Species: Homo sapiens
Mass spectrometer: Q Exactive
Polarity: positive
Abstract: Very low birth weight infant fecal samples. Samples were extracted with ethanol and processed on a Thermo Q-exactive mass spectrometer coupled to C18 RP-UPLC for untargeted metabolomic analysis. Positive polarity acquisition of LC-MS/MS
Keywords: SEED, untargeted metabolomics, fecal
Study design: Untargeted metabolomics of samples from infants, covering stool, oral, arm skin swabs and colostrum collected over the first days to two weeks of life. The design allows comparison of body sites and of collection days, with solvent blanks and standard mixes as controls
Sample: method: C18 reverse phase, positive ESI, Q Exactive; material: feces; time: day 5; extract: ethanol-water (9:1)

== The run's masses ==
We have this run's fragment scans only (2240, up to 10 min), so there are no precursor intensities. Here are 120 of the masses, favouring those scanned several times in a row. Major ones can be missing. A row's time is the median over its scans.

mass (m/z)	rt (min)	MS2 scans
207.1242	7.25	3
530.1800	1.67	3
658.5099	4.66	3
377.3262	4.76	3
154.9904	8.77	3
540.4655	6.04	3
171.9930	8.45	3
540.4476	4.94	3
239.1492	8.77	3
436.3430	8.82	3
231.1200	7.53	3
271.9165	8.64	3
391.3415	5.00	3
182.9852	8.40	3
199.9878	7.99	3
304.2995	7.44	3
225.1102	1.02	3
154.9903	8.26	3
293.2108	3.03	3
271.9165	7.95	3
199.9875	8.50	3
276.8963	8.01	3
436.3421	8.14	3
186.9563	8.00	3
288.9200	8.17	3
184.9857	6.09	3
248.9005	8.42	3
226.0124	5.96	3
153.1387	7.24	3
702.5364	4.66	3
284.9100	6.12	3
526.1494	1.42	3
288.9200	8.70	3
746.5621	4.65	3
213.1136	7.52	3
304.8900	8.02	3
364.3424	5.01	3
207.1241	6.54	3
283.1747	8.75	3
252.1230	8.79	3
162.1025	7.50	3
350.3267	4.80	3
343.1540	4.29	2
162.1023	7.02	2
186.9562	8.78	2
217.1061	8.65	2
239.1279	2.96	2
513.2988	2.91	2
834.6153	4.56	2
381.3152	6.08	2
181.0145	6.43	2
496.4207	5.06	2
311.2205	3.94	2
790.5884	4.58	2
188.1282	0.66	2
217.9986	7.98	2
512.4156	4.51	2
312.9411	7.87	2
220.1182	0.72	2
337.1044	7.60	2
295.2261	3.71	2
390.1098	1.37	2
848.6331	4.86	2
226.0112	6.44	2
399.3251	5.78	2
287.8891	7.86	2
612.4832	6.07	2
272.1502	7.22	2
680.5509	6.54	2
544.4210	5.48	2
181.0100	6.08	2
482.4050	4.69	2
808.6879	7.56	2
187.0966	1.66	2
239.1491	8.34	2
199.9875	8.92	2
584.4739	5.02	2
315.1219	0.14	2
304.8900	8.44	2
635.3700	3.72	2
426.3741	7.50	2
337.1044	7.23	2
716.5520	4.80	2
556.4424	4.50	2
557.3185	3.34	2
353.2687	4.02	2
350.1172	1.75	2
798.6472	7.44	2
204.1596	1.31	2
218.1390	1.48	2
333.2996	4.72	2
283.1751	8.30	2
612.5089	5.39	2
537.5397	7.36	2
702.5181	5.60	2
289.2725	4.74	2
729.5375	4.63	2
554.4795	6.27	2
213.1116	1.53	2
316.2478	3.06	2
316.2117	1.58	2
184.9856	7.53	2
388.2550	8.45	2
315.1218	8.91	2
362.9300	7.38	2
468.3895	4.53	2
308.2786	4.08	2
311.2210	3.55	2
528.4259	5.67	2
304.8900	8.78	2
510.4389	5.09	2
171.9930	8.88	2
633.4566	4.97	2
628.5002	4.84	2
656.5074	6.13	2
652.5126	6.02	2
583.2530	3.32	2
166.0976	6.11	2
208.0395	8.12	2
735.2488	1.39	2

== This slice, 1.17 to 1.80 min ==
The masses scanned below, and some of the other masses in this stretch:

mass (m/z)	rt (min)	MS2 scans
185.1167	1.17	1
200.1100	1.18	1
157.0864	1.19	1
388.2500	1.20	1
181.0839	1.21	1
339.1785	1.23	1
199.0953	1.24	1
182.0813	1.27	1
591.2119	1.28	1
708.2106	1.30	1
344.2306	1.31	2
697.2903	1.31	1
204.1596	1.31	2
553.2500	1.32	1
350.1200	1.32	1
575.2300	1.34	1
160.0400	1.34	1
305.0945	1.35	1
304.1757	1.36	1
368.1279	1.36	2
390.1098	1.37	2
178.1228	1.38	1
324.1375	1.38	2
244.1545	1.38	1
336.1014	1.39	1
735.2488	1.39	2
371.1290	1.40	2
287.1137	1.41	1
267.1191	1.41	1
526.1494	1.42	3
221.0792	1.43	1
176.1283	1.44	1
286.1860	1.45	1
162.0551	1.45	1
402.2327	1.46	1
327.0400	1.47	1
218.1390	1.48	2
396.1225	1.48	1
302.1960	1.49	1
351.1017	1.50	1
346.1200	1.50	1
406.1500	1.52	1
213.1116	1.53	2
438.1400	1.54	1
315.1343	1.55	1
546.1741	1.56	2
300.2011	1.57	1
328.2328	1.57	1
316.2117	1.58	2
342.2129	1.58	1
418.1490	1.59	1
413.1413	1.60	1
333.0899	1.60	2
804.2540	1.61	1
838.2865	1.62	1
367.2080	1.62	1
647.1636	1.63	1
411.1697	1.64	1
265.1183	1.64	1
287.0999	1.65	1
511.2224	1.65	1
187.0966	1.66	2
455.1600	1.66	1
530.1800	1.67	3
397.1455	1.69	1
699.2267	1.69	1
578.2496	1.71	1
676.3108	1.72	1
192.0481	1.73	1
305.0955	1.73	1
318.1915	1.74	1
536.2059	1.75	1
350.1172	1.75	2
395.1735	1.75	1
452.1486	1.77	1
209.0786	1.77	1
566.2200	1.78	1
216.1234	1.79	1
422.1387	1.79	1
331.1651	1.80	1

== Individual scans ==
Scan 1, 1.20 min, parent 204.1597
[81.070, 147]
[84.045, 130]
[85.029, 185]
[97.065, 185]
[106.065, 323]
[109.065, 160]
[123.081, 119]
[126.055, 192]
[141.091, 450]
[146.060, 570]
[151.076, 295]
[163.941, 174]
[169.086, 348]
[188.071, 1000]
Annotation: Ion formula probably C10H22NO3+. This scan alone may not settle the call. Some main peaks are unassigned, so the spectrum may be mixed.

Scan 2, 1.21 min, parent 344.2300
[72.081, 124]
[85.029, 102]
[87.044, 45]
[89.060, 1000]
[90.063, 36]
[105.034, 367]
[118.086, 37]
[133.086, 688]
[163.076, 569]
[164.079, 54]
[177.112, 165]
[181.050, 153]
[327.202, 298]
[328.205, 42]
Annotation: Likely heptaethylene glycol, OCCOCCOCCOCCOCCOCCOCCO (C14H30O8, [M+NH4]+). Estimated probability 0.87. Likely class: Organooxygen compounds.
Candidates for C14H30O8 [M+NH4]+, with the chance of each:
- heptaethylene glycol, OCCOCCOCCOCCOCCOCCOCCO (87%)
- none of these (13%)
Fragment ions:
- 327.202 C14H31O8+ loss of NH3
- 177.112 C8H17O4+
- 163.076 C10H11O2+
- 133.086 C6H13O3+
- 105.034 C7H5O+
- 89.060 C4H9O2+
- 87.044 C4H7O2+
- 85.029 C4H5O2+

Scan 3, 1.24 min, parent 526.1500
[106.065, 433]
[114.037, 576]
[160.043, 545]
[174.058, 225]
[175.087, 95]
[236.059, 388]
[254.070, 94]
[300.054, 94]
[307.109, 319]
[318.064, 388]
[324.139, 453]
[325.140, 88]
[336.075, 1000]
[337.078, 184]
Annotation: Low-mass fragments fit 106.065 C7H8N+. No confident formula. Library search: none.

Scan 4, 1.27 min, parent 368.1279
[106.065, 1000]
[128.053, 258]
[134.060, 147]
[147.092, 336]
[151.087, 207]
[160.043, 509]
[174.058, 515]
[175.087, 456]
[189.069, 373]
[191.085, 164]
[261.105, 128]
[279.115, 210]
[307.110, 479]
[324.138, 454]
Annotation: Tentatively CC1(C)SC(C(NC(=O)C(N)c2ccccc2)C(=O)O)NC1C(=O)O or a related isomer (C16H21N3O5S, [M+H]+). Estimated probability 0.60. Likely class: Carboxylic acids and derivatives.
Fragment ions:
- 324.138 C15H22N3O3S+ loss of CO2
- 307.110 C15H19N2O3S+ loss of CH3NO2
- 279.115 C14H19N2O2S+ loss of C2H3NO3
- 261.105 C14H17N2OS+ loss of C2H5NO4
- 175.087 C10H11N2O+ loss of C6H11NO4S
- 174.058 C7H12NO2S+ loss of C9H10N2O3
- 160.043 C6H10NO2S+
- 151.087 C8H11N2O+
- 147.092 C9H11N2+
- 134.060 C8H8NO+
- 128.053 C6H10NS+
- 106.065 C7H8N+

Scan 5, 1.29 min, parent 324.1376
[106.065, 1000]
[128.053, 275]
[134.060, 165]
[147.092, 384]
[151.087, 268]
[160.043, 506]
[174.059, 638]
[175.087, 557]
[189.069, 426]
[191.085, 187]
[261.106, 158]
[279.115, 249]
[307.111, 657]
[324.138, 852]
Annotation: The ion is C15H22N3O3S+. Estimated probability 1.00. Likely class: Carboxylic acids and derivatives.
Fragment ions:
- 324.138 C15H22N3O3S+ precursor
- 307.111 C15H19N2O3S+ loss of NH3
- 279.115 C14H19N2O2S+ loss of CH3NO
- 261.106 C14H17N2OS+ loss of CH5NO2
- 191.085 C7H15N2O2S+ loss of C8H7NO
- 189.069 C7H13N2O2S+ loss of C8H9NO
- 175.087 C10H11N2O+ loss of C5H11NO2S
- 174.059 C7H12NO2S+ loss of C8H10N2O
- 160.043 C6H10NO2S+ loss of C9H12N2O
- 151.087 C8H11N2O+ loss of C7H11NO2S
- 147.092 C9H11N2+ loss of C6H11NO3S
- 134.060 C8H8NO+ loss of C7H14N2O2S
- 128.053 C6H10NS+ loss of C9H12N2O3
- 106.065 C7H8N+

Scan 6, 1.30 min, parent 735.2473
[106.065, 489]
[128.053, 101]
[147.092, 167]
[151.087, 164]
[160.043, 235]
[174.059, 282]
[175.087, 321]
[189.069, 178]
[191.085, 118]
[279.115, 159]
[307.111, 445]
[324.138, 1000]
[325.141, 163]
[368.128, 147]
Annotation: Elutes with scan 4, and the two masses fit one molecule, C16H21N3O5S, as [M+H]+ there and [2M+H]+ here. That would make the ion C32H43N6O10S2+.
Fragment ions:
- 279.115 C14H19N2O2S+
- 175.087 C10H11N2O+
- 174.059 C7H12NO2S+
- 160.043 C6H10NO2S+
- 151.087 C8H11N2O+
- 147.092 C9H11N2+
- 128.053 C6H10NS+
- 106.065 C7H8N+

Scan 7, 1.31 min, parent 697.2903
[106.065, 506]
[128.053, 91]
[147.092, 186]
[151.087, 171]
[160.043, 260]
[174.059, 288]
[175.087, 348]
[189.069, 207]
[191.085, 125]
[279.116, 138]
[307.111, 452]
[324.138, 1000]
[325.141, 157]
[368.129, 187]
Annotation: Low-mass fragments fit 151.087 C8H11N2O+, 147.092 C9H11N2+, 106.065 C7H8N+. No confident formula. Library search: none.

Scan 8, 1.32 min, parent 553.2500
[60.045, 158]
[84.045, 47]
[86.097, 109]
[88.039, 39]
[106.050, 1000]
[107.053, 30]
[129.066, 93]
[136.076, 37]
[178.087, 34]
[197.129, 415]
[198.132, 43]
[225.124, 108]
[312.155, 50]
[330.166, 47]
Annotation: Low-mass fragments fit 129.066 C5H9N2O2+, 106.050 C3H8NO3+, 86.097 C5H12N+, 60.045 C2H6NO+. Candidate ion formulas, none certain: C25H37N4O10+, score 0.10. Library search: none.

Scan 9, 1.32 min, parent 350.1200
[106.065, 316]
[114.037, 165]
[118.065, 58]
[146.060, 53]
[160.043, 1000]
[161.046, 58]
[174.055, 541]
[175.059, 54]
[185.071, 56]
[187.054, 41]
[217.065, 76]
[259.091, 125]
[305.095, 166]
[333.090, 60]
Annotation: Candidate ion formulas, none certain: C13H24N3O4S2+, score 0.54; C21H20NO2S+, score 0.10. Top candidate: [M+H]+ of C13H23N3O4S2. Assuming C13H24N3O4S2+: peaks explained: 217.065 C8H13N2O3S+, 187.054 C7H11N2O2S+, 185.071 C11H9N2O+, 174.055 C10H8NO2+, 160.043 C6H10NO2S+, 146.060 C9H8NO+, 118.065 C8H8N+, 114.037 C5H8NS+, 106.065 C7H8N+. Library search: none.

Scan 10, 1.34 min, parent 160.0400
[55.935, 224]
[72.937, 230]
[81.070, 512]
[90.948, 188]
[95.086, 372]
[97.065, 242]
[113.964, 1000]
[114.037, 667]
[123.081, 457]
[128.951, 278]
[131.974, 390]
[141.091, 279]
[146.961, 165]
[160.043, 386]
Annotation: Low-mass fragments fit 97.065 C6H9O+, 81.070 C6H9+. No confident formula. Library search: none.

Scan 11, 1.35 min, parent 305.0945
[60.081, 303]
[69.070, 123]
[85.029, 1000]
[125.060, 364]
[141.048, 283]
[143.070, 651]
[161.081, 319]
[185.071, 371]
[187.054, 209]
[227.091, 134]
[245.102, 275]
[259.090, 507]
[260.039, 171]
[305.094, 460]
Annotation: Neutral losses: CH2O2 to 259.090. Low-mass fragments fit 125.060 C7H9O2+, 85.029 C4H5O2+, 69.070 C5H9+, 60.081 C3H10N+. Commonly read as 85.029 (the acylcarnitine marker), though other structures fit. Candidate ion formulas, none certain: C15H17N2O3S+, score 0.27. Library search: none.

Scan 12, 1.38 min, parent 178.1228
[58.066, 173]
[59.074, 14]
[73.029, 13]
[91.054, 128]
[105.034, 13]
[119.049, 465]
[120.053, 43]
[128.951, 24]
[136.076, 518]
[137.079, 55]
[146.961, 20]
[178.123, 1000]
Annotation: The ion is C11H16NO+. Estimated probability 1.00.
Candidates, with the chance of each:
- Deterenol, CC(C)NCC(O)c1ccc(O)cc1 as [M+H-H2O]+ (16%)
- trimethyl(phenacyl)azanium, C[N+](C)(C)CC(=O)c1ccccc1 as [M]+ (9%)
- none of these (75%)
Fragment ions:
- 178.123 C11H16NO+ precursor
- 136.076 C8H10NO+ loss of C3H6
- 119.049 C8H7O+ loss of C3H9N
- 91.054 C7H7+ loss of C4H9NO
- 58.066 C3H8N+ loss of C8H8O

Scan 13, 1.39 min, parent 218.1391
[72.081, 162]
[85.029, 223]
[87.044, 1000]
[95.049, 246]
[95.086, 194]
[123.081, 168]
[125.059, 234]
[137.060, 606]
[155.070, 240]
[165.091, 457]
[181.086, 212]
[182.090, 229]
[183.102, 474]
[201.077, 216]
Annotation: C10H20NO4+; most likely C10H16O4 as [M+NH4]+. No structure assigned. Estimated probability 0.92.
Fragment ions:
- 183.102 C10H15O3+ loss of H2O + NH3
- 165.091 C10H13O2+ loss of 2 H2O + NH3
- 155.070 C8H11O3+
- 137.060 C8H9O2+
- 125.059 C7H9O2+
- 123.081 C8H11O+
- 95.086 C7H11+ loss of C3H9NO4
- 95.049 C6H7O+
- 87.044 C4H7O2+ loss of C6H13NO2
- 85.029 C4H5O2+ loss of C6H15NO2

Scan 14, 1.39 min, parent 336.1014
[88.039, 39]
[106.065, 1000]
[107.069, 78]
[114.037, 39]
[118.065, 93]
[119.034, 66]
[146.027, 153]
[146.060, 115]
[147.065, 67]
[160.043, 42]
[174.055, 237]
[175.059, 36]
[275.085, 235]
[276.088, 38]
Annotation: C15H18N3O4S+; most likely C15H17N3O4S as [M+H]+. No structure assigned. Estimated probability 0.78.
Fragment ions:
- 275.085 C14H15N2O2S+ loss of CH3NO2
- 174.055 C10H8NO2+ loss of C5H10N2O2S
- 160.043 C6H10NO2S+ loss of C9H8N2O2
- 147.065 C6H11O4+ loss of C9H7N3S
- 146.060 C9H8NO+ loss of C6H10N2O3S
- 146.027 C5H8NO2S+ loss of C10H10N2O2
- 119.034 C4H7O4+
- 118.065 C8H8N+
- 106.065 C7H8N+

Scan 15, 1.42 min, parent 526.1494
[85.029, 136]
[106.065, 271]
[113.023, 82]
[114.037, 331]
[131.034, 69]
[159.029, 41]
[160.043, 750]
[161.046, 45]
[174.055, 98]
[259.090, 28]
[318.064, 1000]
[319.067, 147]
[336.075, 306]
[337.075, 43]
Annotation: Ion formula probably C22H28N3O10S+. Estimated probability 0.70.
Fragment ions:
- 336.075 C12H18NO8S+ loss of C10H10N2O2
- 318.064 C12H16NO7S+
- 174.055 C10H8NO2+
- 160.043 C6H10NO2S+
- 159.029 C6H7O5+
- 131.034 C5H7O4+
- 114.037 C5H8NS+
- 113.023 C5H5O3+
- 106.065 C7H8N+
- 85.029 C4H5O2+

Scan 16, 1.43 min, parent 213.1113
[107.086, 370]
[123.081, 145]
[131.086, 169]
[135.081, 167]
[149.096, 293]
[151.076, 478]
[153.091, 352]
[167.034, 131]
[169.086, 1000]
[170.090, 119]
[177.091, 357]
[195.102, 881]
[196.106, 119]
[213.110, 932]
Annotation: Neutral losses: H2O to 195.102, 2 H2O to 177.091, C2H4O2 to 153.091, CH2O2 + H2O to 149.096. Candidate ion formulas, none certain: C11H17O4+, score 0.90. Assuming C11H17O4+: fragments: 195.102 C11H15O3+, 177.091 C11H13O2+, 169.086 C9H13O3+, 153.091 C9H13O2+, 151.076 C9H11O2+, 149.096 C10H13O+, 135.081 C9H11O+, 131.086 C10H11+, 123.081 C8H11O+, 107.086 C8H11+. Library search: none.

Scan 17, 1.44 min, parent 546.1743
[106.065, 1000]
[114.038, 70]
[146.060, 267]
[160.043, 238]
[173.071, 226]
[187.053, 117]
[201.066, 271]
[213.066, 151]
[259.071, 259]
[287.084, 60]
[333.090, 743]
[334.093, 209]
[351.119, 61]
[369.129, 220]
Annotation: Low-mass fragments fit 106.065 C7H8N+. No confident formula. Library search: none.

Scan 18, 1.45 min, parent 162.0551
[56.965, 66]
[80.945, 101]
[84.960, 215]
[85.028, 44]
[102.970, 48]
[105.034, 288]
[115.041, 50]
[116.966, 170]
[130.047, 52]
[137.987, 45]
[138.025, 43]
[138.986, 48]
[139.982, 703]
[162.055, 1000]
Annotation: The ion is C9H8NO2+. This scan alone may not settle the call.

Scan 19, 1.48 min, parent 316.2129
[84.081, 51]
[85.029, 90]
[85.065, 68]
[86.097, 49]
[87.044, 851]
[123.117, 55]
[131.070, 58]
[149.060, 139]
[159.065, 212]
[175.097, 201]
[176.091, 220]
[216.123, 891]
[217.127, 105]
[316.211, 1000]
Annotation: C16H30NO5+; most likely C16H29NO5 as [M+H]+. No structure assigned. Estimated probability 0.94.
Candidates for C16H29NO5 [M+H]+, with the chance of each:
- COC(=O)CCC(=O)OCCN1C(C)(C)CC(O)CC1(C)C (49%)
- C=C(CC(=O)OC)OOCCN1C(C)(C)CC(O)CC1(C)C (6%)
- COC(=O)CCC(=O)OCCN1C(C)(C)CCC(O)C1(C)C (3%)
- none of these (42%)
Fragment ions:
- 316.211 C16H30NO5+ precursor
- 216.123 C10H18NO4+ loss of C6H12O
- 176.091 C7H14NO4+ loss of C9H16O
- 175.097 C8H15O4+ loss of C8H15NO
- 159.065 C7H11O4+ loss of C9H19NO
- 149.060 C9H9O2+
- 131.070 C6H11O3+ loss of C10H19NO2
- 123.117 C9H15+ loss of C7H15NO5
- 87.044 C4H7O2+
- 86.097 C5H12N+
- 85.065 C5H9O+
- 85.029 C4H5O2+
- 84.081 C5H10N+

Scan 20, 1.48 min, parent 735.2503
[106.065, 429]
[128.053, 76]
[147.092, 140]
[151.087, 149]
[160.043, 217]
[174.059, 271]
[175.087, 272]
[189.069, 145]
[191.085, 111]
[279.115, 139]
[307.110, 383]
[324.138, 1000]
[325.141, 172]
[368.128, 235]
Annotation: This mass peaks at the same time as that of scan 4, and the two masses fit one molecule, C16H21N3O5S, as [M+H]+ there and [2M+H]+ here. That would make the ion C32H43N6O10S2+.
Fragment ions:
- 175.087 C10H11N2O+
- 174.059 C7H12NO2S+
- 160.043 C6H10NO2S+
- 151.087 C8H11N2O+
- 147.092 C9H11N2+
- 128.053 C6H10NS+
- 106.065 C7H8N+

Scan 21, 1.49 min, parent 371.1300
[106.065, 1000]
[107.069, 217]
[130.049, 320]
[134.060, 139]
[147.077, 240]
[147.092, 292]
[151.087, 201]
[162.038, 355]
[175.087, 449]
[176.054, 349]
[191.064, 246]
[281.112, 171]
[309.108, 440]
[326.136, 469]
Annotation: Low-mass fragments fit 151.087 C8H11N2O+, 147.092 C9H11N2+, 147.077 C5H11N2O3+, 130.049 C5H8NO3+, 106.065 C7H8N+. No confident formula. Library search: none.

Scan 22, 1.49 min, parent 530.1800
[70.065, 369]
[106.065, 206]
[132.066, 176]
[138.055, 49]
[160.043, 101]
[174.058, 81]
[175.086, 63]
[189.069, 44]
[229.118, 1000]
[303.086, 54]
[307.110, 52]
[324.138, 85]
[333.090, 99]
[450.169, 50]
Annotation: C22H32N3O10S+; most likely C22H31N3O10S as [M+H]+. No structure assigned. This scan alone may not settle the call. Estimated probability 0.86.
Candidates for C22H31N3O10S [M+H]+, with the chance of each:
- CC1(C)SC(C(NC(=O)C(N)c2ccccc2)C(=O)OC2OC(CO)C(O)C(O)C2O)NC1C(=O)O (in silico) (12%)
- none of these (88%)
Fragment ions:
- 450.169 C21H28N3O6S+ loss of CH4O4
- 333.090 C16H17N2O4S+ loss of C6H15NO6
- 324.138 C15H22N3O3S+
- 307.110 C15H19N2O3S+
- 229.118 C10H17N2O4+
- 189.069 C7H13N2O2S+
- 175.086 C10H11N2O+
- 174.058 C7H12NO2S+
- 160.043 C6H10NO2S+
- 138.055 C7H8NO2+
- 132.066 C5H10NO3+
- 106.065 C7H8N+
- 70.065 C4H8N+

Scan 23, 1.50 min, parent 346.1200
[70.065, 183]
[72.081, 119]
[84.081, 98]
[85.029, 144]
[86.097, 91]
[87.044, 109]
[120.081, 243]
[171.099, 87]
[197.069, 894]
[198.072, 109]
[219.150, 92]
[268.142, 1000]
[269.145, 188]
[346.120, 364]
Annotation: Tentatively CC1(C)SC(CNC(=O)C(N)c2ccccc2)NC1C(=O)O (C15H21N3O3S, [M+Na]+). Estimated probability 0.59. Likely class: Carboxylic acids and derivatives. Another ion of the same compound would help confirm this.
Fragment ions:
- 346.120 C15H21N3NaO3S+ precursor
- 268.142 C14H19N3NaO+ loss of CH2O2S
- 219.150 C13H19N2O+ loss of C2H2NNaO2S
- 197.069 C10H10N2NaO+ loss of C5H11NO2S
- 171.099 C7H16NaO3+ loss of C8H5N3S
- 120.081 C8H10N+
- 87.044 C4H7O2+
- 86.097 C5H12N+
- 85.029 C4H5O2+
- 84.081 C5H10N+
- 72.081 C4H10N+
- 70.065 C4H8N+

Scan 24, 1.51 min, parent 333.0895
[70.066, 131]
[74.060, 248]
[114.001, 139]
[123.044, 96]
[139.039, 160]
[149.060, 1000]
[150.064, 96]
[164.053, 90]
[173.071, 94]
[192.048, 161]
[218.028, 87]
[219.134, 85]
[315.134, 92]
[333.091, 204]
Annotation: Ion formula probably C16H17N2O4S+. Possibly formed in the source. Estimated probability 0.90.
Fragment ions:
- 333.091 C16H17N2O4S+ precursor
- 218.028 C11H8NO2S+ loss of C5H9NO2
- 192.048 C10H10NOS+ loss of C6H7NO3
- 173.071 C10H9N2O+ loss of C6H8O3S
- 164.053 C9H10NS+ loss of C7H7NO4
- 149.060 C9H9O2+ loss of C7H8N2O2S
- 139.039 C7H7O3+ loss of C9H10N2OS
- 123.044 C7H7O2+
- 114.001 C4H4NOS+
- 74.060 C3H8NO+
- 70.066 C4H8N+

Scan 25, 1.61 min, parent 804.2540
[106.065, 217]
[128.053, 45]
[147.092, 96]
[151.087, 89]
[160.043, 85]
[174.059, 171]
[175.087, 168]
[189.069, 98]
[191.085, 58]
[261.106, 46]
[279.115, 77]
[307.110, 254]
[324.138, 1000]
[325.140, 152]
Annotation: Low-mass fragments fit 151.087 C8H11N2O+, 147.092 C9H11N2+, 106.065 C7H8N+. No confident formula. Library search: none.

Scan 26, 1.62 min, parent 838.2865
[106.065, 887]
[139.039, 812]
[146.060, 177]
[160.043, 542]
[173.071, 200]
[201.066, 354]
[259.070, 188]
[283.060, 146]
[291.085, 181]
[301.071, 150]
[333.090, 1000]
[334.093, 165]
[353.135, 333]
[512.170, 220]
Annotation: Low-mass fragments fit 139.039 C7H7O3+, 106.065 C7H8N+. No confident formula. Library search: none.

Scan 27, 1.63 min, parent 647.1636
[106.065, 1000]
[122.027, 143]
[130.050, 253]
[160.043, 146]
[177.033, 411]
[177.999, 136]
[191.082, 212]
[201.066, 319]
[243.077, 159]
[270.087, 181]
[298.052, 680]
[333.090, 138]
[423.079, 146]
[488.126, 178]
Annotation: Low-mass fragments fit 130.050 C5H8NO3+, 106.065 C7H8N+. No confident formula. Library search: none.

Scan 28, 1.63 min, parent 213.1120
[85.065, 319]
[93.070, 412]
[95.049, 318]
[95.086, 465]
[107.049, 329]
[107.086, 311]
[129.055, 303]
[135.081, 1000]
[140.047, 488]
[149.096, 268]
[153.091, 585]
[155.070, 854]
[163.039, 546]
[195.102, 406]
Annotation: The ion is C11H17O4+. This scan alone may not settle the call. Estimated probability 0.98.
Fragment ions:
- 195.102 C11H15O3+ loss of H2O
- 155.070 C8H11O3+ loss of C3H6O
- 153.091 C9H13O2+ loss of C2H4O2
- 149.096 C10H13O+ loss of CH2O2 + H2O
- 140.047 C7H8O3+•
- 135.081 C9H11O+ loss of C2H6O3
- 129.055 C6H9O3+ loss of C5H8O
- 107.086 C8H11+ loss of C3H6O4
- 107.049 C7H7O+ loss of C4H10O3
- 95.086 C7H11+ loss of C4H6O4
- 95.049 C6H7O+ loss of C5H10O3
- 93.070 C7H9+ loss of C4H8O4
- 85.065 C5H9O+ loss of C6H8O3

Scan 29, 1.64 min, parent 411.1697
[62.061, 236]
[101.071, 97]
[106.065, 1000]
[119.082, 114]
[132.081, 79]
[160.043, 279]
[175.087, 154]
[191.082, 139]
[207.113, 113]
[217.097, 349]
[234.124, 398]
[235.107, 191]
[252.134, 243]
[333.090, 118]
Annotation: Low-mass fragments fit 132.081 C9H10N+, 119.082 C4H11N2O2+, 106.065 C7H8N+, 101.071 C4H9N2O+, 62.061 C2H8NO+. Candidate ion formulas, none certain: C18H27N4O5S+, score 0.20. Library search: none.

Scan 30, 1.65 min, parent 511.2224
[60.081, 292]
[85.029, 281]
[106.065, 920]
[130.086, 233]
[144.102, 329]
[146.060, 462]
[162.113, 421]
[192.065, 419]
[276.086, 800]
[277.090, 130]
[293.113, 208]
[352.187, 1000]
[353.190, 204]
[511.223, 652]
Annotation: Ion formula probably C23H35N4O7S+. Estimated probability 0.55.
Fragment ions:
- 511.223 C23H35N4O7S+ precursor
- 352.187 C17H26N3O5+ loss of C6H9NO2S
- 293.113 C14H17N2O5+
- 192.065 C10H10NO3+
- 162.113 C7H16NO3+
- 146.060 C9H8NO+
- 144.102 C7H14NO2+
- 130.086 C6H12NO2+
- 106.065 C7H8N+
- 85.029 C4H5O2+
- 60.081 C3H10N+

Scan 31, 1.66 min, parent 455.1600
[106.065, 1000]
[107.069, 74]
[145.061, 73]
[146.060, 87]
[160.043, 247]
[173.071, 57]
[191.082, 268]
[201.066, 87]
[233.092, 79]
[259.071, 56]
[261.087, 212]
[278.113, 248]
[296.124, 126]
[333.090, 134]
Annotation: C19H27N4O7S+; most likely C19H26N4O7S as [M+H]+. No structure assigned. Estimated probability 0.88.
Candidates for C19H26N4O7S [M+H]+, with the chance of each:
- CC1(C)SC(C(NC(=O)C(N)c2ccccc2)C(=O)NC(CO)C(=O)O)NC1C(=O)O (in silico) (18%)
- none of these (82%)
Fragment ions:
- 333.090 C16H17N2O4S+ loss of C3H10N2O3
- 296.124 C13H18N3O5+ loss of C6H9NO2S
- 278.113 C13H16N3O4+ loss of C6H11NO3S
- 233.092 C12H13N2O3+
- 191.082 C10H11N2O2+
- 173.071 C10H9N2O+
- 160.043 C6H10NO2S+
- 146.060 C9H8NO+
- 145.061 C5H9N2O3+
- 106.065 C7H8N+

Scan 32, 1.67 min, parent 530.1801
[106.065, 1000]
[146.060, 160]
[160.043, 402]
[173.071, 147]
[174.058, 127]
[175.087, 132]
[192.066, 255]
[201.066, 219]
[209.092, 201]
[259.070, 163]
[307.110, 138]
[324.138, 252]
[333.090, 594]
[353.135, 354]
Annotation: C22H32N3O10S+; most likely C22H31N3O10S as [M+H]+. No structure assigned. Estimated probability 0.92. Likely class: Carboxylic acids and derivatives.
Candidates for C22H31N3O10S [M+H]+, with the chance of each:
- CC1(C)SC(C(NC(=O)C(N)c2ccccc2)C(=O)OC2OC(CO)C(O)C(O)C2O)NC1C(=O)O (in silico) (15%)
- none of these (85%)
Fragment ions:
- 353.135 C16H21N2O7+ loss of C6H11NO3S
- 333.090 C16H17N2O4S+ loss of C6H15NO6
- 324.138 C15H22N3O3S+
- 307.110 C15H19N2O3S+
- 259.070 C13H11N2O4+
- 209.092 C10H13N2O3+
- 201.066 C11H9N2O2+
- 192.066 C10H10NO3+
- 175.087 C10H11N2O+
- 174.058 C7H12NO2S+
- 173.071 C10H9N2O+
- 160.043 C6H10NO2S+
- 146.060 C9H8NO+
- 106.065 C7H8N+

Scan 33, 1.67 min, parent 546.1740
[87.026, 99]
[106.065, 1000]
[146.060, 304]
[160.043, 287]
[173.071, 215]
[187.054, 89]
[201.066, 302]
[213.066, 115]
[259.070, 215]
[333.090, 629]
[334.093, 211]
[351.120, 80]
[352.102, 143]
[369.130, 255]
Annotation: Low-mass fragments fit 106.065 C7H8N+. No confident formula. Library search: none.

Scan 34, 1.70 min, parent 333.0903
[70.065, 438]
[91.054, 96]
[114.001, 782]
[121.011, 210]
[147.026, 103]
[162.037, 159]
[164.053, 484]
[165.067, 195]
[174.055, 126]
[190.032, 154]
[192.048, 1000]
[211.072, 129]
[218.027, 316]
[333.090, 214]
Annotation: Ion formula probably C16H17N2O4S+. Estimated probability 0.89.
Fragment ions:
- 333.090 C16H17N2O4S+ precursor
- 218.027 C11H8NO2S+ loss of C5H9NO2
- 211.072 C9H11N2O4+ loss of C7H6S
- 192.048 C10H10NOS+ loss of C6H7NO3
- 190.032 C10H8NOS+ loss of C6H9NO3
- 174.055 C10H8NO2+ loss of C6H9NO2S
- 165.067 C8H9N2O2+ loss of C8H8O2S
- 164.053 C9H10NS+ loss of C7H7NO4
- 162.037 C9H8NS+ loss of C7H9NO4
- 147.026 C9H7S+ loss of C7H10N2O4
- 121.011 C7H5S+
- 114.001 C4H4NOS+
- 91.054 C7H7+
- 70.065 C4H8N+

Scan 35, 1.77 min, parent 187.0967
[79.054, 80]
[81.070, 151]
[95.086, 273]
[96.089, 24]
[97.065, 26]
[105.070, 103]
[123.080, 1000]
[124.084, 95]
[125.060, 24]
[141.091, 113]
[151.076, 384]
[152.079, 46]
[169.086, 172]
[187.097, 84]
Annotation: C9H15O4+; most likely C9H14O4 as [M+H]+. No structure assigned. Estimated probability 0.98.
Candidates for C9H14O4 [M+H]+, with the chance of each:
- 3-(7-oxooxepan-2-yl)propanoic acid, O=C(O)CCC1CCCCC(=O)O1 (6%)
- none of these (94%)
Fragment ions:
- 187.097 C9H15O4+ precursor
- 169.086 C9H13O3+ loss of H2O
- 151.076 C9H11O2+ loss of 2 H2O
- 141.091 C8H13O2+ loss of CH2O2
- 123.080 C8H11O+ loss of CH2O2 + H2O
- 105.070 C8H9+
- 95.086 C7H11+ loss of C2H4O4
- 81.070 C6H9+ loss of C3H6O4
- 79.054 C6H7+ loss of C3H8O4

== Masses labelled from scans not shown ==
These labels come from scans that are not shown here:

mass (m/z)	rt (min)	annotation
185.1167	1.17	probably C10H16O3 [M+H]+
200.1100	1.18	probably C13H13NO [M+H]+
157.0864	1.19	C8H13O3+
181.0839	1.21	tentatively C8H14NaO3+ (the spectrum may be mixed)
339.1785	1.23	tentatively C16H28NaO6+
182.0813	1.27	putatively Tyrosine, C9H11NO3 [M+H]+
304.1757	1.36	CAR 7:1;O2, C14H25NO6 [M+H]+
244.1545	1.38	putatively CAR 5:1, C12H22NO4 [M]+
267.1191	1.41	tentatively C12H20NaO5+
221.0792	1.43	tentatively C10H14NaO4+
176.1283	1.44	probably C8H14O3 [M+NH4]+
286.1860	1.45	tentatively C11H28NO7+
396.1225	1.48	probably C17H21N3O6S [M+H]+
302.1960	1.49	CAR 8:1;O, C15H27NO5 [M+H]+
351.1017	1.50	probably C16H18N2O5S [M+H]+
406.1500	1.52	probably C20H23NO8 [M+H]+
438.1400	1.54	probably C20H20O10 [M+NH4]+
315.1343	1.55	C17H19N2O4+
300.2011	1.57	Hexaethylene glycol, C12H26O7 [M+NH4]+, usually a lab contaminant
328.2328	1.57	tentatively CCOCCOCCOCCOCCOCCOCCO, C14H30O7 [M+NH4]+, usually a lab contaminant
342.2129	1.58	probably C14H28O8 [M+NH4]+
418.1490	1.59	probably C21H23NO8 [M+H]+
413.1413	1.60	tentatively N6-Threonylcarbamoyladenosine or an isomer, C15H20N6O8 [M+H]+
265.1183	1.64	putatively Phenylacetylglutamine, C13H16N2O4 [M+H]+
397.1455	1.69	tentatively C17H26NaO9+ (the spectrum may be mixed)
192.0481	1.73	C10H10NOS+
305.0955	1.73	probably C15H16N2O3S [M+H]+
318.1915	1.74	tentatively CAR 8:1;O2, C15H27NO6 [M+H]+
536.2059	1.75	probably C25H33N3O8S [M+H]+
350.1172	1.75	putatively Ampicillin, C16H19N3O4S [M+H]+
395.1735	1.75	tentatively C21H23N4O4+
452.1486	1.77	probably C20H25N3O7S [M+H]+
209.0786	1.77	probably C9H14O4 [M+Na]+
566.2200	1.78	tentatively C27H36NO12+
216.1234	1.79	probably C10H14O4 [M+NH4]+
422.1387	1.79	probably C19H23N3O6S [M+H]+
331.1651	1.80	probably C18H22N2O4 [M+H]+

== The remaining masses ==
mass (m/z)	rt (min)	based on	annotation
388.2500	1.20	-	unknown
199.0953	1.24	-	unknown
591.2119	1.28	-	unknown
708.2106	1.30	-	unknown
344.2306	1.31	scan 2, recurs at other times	likely heptaethylene glycol, C14H30O8 [M+NH4]+, usually a lab contaminant (perhaps background, or a peak's tail)
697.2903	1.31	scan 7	unknown
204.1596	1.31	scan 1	tentatively C10H22NO3+ (the spectrum may be mixed)
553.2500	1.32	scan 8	unknown
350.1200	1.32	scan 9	unknown
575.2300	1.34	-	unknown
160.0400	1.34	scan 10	unknown
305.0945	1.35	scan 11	unknown
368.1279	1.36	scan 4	tentatively CC1(C)SC(C(NC(=O)C(N)c2ccccc2)C(=O)O)NC1C(=O)O or an isomer, C16H21N3O5S [M+H]+
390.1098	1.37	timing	probably [M+Na]+ of the molecule that gives 368.1279 (C16H21N3O5S)
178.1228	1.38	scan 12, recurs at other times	C11H16NO+ (perhaps background, or a peak's tail)
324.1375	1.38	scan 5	C15H22N3O3S+
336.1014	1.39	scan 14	probably C15H17N3O4S [M+H]+
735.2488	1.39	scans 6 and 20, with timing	probably [2M+H]+ of the molecule that gives 368.1279 (C16H21N3O5S)
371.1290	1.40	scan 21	unknown
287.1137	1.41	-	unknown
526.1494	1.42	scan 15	tentatively C22H28N3O10S+
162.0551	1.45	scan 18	probably C9H8NO2+
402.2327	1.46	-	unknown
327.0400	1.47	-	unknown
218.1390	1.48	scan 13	probably C10H16O4 [M+NH4]+
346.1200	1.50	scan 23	tentatively CC1(C)SC(CNC(=O)C(N)c2ccccc2)NC1C(=O)O, C15H21N3O3S [M+Na]+
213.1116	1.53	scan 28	probably C11H17O4+
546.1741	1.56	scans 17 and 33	unknown
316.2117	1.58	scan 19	probably C16H29NO5 [M+H]+
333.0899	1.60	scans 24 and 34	tentatively C16H17N2O4S+
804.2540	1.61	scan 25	unknown
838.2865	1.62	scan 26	unknown
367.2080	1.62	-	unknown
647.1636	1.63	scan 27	unknown
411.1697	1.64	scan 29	unknown
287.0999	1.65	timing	probably [M+Na]+ of the molecule that gives 265.1183 (putatively Phenylacetylglutamine)
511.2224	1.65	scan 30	tentatively C23H35N4O7S+
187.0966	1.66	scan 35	probably C9H14O4 [M+H]+
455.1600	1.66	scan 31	probably C19H26N4O7S [M+H]+
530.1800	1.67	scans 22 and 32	probably C22H31N3O10S [M+H]+
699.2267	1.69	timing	probably [2M+H]+ of the molecule that gives 350.1172 (putatively Ampicillin)
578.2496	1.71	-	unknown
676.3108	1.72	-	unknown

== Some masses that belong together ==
- At 1.36 min, 3 masses probably come from one molecule, tentatively CC1(C)SC(C(NC(=O)C(N)c2ccccc2)C(=O)O)NC1C(=O)O or an isomer (C16H21N3O5S): 368.1279 [M+H]+, 390.1098 [M+Na]+ and 735.2488 [2M+H]+.
- At 1.64 min, 2 masses probably come from one molecule, putatively Phenylacetylglutamine (C13H16N2O4): 265.1183 [M+H]+ and 287.0999 [M+Na]+.
- At 1.75 min, 2 masses probably come from one molecule, putatively Ampicillin (C16H19N3O4S): 350.1172 [M+H]+ and 699.2267 [2M+H]+.